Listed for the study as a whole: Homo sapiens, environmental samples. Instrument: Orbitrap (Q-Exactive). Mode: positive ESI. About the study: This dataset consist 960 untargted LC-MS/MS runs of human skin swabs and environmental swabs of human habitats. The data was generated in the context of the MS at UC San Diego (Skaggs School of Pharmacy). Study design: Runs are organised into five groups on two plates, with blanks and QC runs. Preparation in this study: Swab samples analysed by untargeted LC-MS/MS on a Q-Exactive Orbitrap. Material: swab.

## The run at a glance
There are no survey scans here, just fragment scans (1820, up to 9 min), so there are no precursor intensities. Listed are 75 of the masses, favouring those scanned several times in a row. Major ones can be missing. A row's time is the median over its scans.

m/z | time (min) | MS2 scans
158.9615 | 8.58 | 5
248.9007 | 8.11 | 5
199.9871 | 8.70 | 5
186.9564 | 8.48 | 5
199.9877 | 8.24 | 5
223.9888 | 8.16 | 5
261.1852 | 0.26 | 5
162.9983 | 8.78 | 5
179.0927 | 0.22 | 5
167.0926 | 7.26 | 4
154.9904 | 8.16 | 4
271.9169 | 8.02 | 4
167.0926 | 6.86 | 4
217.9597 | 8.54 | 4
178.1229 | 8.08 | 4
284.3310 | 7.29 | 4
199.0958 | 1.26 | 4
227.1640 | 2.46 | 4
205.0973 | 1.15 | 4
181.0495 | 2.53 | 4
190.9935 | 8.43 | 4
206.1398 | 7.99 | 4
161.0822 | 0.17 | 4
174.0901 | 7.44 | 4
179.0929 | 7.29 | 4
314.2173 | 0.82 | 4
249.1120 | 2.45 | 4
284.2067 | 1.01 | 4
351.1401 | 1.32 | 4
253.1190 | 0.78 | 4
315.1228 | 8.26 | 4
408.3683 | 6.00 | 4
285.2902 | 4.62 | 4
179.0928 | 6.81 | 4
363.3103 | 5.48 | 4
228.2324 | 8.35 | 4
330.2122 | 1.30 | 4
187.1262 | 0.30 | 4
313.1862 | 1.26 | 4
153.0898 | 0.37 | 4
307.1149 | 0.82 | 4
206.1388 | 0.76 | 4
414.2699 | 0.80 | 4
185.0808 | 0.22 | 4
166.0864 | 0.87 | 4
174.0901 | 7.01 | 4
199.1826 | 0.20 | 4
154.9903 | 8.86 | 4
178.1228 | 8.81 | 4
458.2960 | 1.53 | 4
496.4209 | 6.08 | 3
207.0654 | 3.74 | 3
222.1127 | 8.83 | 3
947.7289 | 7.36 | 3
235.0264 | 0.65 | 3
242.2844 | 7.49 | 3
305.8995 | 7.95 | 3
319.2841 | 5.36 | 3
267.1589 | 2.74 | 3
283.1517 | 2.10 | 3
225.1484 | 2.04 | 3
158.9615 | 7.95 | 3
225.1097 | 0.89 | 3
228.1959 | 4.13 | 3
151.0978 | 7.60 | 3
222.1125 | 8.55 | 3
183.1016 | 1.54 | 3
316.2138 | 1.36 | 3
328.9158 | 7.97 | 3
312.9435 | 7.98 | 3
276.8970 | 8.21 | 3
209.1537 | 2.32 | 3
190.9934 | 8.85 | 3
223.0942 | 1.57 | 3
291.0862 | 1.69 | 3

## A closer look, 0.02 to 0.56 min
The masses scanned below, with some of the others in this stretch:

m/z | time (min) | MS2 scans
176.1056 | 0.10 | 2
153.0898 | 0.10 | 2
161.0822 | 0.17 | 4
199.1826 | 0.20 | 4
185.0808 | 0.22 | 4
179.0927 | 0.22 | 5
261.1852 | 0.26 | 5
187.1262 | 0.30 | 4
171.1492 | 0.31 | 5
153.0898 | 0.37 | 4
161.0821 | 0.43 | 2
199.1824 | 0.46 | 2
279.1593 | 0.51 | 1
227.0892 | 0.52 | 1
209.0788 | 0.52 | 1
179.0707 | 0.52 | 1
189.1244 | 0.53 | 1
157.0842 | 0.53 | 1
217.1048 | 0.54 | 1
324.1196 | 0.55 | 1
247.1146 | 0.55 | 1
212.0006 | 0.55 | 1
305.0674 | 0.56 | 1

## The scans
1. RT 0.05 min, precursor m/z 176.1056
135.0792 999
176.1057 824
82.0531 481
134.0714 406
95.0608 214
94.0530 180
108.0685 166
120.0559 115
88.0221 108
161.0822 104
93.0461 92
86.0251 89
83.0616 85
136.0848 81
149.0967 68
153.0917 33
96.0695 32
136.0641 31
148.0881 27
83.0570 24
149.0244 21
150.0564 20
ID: Small ions: 134.0714 C7H8N3+, 120.0559 C6H6N3+.

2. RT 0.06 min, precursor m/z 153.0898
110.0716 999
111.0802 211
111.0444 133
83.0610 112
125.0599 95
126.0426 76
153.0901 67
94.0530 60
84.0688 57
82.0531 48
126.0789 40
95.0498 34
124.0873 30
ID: Likely formula C9H12O2 ([M+H]+, ion C9H13O2+).

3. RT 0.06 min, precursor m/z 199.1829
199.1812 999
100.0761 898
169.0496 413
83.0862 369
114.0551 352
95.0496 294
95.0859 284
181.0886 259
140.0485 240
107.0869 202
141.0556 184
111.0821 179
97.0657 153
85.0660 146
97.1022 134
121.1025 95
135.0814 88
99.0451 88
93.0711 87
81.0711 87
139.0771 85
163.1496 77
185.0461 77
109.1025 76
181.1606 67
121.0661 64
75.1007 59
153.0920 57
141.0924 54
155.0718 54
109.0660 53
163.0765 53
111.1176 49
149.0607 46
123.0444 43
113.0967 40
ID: Small ions: 111.1176 C8H15+, 100.0761 C5H10NO+, 83.0862 C6H11+.

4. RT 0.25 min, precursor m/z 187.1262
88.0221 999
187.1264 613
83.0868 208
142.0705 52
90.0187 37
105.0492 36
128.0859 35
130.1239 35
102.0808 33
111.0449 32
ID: Likely 3-cyclohexyl-1,1-dimethylthiourea, CN(C)C(=S)NC1CCCCC1 (C9H18N2S, [M+H]+). A better scan would help confirm this. Estimated probability 0.71.
Assigned peaks:
  88.0221 C3H6NS+ (C6H13N lost)
  187.1264 C9H19N2S+ (precursor)
Structure candidates for C9H18N2S [M+H]+, most likely first:
  3-cyclohexyl-1,1-dimethylthiourea, CN(C)C(=S)NC1CCCCC1 (0.71)
  none of these (0.29)

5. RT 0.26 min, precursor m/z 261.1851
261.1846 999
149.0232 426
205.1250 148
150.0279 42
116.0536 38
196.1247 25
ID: Tentative composition C17H25O2+. A better scan would help confirm this.

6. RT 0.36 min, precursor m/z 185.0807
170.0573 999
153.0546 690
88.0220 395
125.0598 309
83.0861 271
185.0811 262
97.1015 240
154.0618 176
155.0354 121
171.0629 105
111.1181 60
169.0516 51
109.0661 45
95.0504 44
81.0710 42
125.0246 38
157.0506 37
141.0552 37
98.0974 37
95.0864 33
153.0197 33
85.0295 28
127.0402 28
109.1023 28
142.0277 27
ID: Likely formula C9H12O4 ([M+H]+, ion C9H13O4+). Estimated probability 0.97. Class: Phenols.
Assigned peaks:
  81.0710 C6H9+
  83.0861 C6H11+
  97.1015 C7H13+ (C2O4 lost)
  125.0598 C7H9O2+ (C2H4O2 lost)
  153.0546 C8H9O3+ (CH4O lost)
  170.0573 C8H10O4+•
  185.0811 C9H13O4+ (precursor)

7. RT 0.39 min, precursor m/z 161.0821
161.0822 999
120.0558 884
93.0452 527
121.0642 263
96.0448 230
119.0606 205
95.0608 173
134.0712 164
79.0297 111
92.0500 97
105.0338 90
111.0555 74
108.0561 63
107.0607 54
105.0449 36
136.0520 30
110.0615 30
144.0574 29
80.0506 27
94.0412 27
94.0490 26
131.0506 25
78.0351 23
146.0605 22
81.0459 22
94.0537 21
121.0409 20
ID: Composition C8H9N4+; not identified further. Estimated probability 0.97.
Assigned peaks:
  79.0297 C4H3N2+ (C4H6N2 lost)
  92.0500 C6H6N+ (C2H3N3 lost)
  93.0452 C5H5N2+ (C3H4N2 lost)
  95.0608 C5H7N2+ (C3H2N2 lost)
  105.0449 C6H5N2+ (C2H4N2 lost)
  107.0607 C6H7N2+ (C2H2N2 lost)
  108.0561 C5H6N3+ (C3H3N lost)
  119.0606 C7H7N2+ (CH2N2 lost)
  120.0558 C6H6N3+ (C2H3N lost)
  121.0642 C6H7N3+•
  134.0712 C7H8N3+ (HCN lost)
  161.0822 C8H9N4+ (precursor)

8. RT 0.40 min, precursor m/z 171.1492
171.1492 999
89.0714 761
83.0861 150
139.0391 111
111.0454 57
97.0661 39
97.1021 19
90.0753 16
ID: Likely formula C9H18N2O ([M+H]+, ion C9H19N2O+). Estimated probability 0.91.
Assigned peaks:
  83.0861 C6H11+ (C3H8N2O lost)
  89.0714 C3H9N2O+ (C6H10 lost)
  171.1492 C9H19N2O+ (precursor)
Structure candidates for C9H18N2O [M+H]+, most likely first:
  3-Cyclohexyl-1,1-dimethylurea, CN(C)C(=O)NC1CCCCC1 (0.25)
  1-Cyclohexyl-3-ethylurea, CCNC(=O)NC1CCCCC1 (0.05)
  none of these (0.70)

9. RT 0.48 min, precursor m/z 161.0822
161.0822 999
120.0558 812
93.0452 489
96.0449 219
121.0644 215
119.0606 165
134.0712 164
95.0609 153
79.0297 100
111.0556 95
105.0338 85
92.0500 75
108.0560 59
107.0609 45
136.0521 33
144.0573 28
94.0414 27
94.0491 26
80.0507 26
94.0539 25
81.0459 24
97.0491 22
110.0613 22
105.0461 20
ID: Composition C8H9N4+; not identified further. Estimated probability 0.97.
Assigned peaks:
  79.0297 C4H3N2+ (C4H6N2 lost)
  92.0500 C6H6N+ (C2H3N3 lost)
  93.0452 C5H5N2+ (C3H4N2 lost)
  95.0609 C5H7N2+ (C3H2N2 lost)
  107.0609 C6H7N2+ (C2H2N2 lost)
  108.0560 C5H6N3+ (C3H3N lost)
  119.0606 C7H7N2+ (CH2N2 lost)
  120.0558 C6H6N3+ (C2H3N lost)
  121.0644 C6H7N3+•
  134.0712 C7H8N3+ (HCN lost)
  161.0822 C8H9N4+ (precursor)

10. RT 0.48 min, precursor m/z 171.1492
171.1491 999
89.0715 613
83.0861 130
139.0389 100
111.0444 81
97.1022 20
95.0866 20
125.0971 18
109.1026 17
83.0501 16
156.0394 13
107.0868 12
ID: Likely formula C9H18N2O ([M+H]+, ion C9H19N2O+). Estimated probability 0.91.
Assigned peaks:
  83.0861 C6H11+ (C3H8N2O lost)
  89.0715 C3H9N2O+ (C6H10 lost)
  171.1491 C9H19N2O+ (precursor)
Structure candidates for C9H18N2O [M+H]+, most likely first:
  3-Cyclohexyl-1,1-dimethylurea, CN(C)C(=O)NC1CCCCC1 (0.25)
  1-Cyclohexyl-3-ethylurea, CCNC(=O)NC1CCCCC1 (0.05)
  none of these (0.70)

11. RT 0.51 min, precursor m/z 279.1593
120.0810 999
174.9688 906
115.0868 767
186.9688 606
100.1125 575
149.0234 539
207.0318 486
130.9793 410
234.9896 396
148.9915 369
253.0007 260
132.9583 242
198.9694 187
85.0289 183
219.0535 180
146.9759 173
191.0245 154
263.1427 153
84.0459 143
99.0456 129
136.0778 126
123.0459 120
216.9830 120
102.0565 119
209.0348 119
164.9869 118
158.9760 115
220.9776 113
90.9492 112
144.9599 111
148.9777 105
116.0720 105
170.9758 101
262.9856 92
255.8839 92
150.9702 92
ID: Small ions: 120.0810 C8H10N+, 115.0868 C5H11N2O+, 100.1125 C6H14N+, 85.0289 C4H5O2+. Possible markers: 120.0810 (phenylalanine immonium).

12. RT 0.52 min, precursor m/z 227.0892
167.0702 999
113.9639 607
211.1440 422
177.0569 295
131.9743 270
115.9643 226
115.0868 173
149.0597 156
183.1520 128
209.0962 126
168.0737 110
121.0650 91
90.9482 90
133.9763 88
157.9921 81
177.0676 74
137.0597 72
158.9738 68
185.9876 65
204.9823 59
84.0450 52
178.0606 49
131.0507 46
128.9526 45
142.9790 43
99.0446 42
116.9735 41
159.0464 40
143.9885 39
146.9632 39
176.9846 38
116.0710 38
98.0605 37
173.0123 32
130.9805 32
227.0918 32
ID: Likely formula C11H14O5 ([M+H]+, ion C11H15O5+). Some main peaks are unassigned, so the spectrum may be mixed.

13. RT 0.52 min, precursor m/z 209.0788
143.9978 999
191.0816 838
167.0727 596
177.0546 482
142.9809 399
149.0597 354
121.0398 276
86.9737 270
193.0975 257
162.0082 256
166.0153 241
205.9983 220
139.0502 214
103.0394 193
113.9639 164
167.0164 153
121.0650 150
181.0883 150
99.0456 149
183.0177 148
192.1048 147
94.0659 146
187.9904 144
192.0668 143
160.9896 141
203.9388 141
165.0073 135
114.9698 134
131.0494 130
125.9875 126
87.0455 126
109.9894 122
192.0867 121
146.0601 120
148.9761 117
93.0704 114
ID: Small ions: 139.0502 C6H7N2O2+, 103.0394 C4H7O3+, 93.0704 C7H9+.

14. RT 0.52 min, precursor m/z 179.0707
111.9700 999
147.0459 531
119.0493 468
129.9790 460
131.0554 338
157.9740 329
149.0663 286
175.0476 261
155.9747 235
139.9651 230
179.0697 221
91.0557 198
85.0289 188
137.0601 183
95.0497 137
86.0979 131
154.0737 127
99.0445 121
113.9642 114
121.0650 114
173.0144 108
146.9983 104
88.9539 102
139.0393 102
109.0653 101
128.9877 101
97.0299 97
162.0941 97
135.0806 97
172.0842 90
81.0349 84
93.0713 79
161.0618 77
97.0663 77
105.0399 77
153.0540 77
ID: Losses from the precursor: CH4O to 147.0459, C2H2O to 137.0601, C2H4O2 to 119.0493. Small ions: 139.0393 C7H7O3+, 135.0806 C9H11O+, 121.0650 C8H9O+, 109.0653 C7H9O+, 99.0445 C5H7O2+, 95.0497 C6H7O+, 85.0289 C4H5O2+.

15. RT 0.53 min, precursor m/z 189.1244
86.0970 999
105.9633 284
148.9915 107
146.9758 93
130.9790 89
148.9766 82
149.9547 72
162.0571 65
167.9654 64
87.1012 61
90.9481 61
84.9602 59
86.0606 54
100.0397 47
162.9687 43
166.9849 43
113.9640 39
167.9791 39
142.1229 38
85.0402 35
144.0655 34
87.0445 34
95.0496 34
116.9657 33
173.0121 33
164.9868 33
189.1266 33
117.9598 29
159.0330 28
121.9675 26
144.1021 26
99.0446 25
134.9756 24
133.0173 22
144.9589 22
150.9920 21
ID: Small ions: 86.0970 C5H12N+, 86.0606 C4H8NO+. Possible markers: 86.0970 (leucine or isoleucine immonium).

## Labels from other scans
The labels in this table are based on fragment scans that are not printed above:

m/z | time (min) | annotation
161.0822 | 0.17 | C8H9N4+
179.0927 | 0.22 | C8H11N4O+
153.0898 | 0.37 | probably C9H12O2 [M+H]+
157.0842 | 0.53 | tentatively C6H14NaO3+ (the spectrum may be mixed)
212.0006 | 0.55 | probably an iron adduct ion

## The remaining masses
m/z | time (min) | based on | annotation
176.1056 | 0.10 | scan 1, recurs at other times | unknown (perhaps background, or a peak's tail)
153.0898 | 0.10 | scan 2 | probably C9H12O2 [M+H]+
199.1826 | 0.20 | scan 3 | unknown
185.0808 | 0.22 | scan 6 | probably C9H12O4 [M+H]+
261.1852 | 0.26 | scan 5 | tentatively C17H25O2+
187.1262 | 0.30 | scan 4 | likely 3-cyclohexyl-1,1-dimethylthiourea, C9H18N2S [M+H]+
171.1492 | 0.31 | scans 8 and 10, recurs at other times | probably C9H18N2O [M+H]+ (perhaps background, or a peak's tail)
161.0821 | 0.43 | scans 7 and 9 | C8H9N4+
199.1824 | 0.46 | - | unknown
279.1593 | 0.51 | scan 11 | unknown
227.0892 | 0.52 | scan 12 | probably C11H14O5 [M+H]+ (the spectrum may be mixed)
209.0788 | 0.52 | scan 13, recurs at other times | unknown (perhaps background, or a peak's tail)
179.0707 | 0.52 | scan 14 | unknown
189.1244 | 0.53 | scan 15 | unknown
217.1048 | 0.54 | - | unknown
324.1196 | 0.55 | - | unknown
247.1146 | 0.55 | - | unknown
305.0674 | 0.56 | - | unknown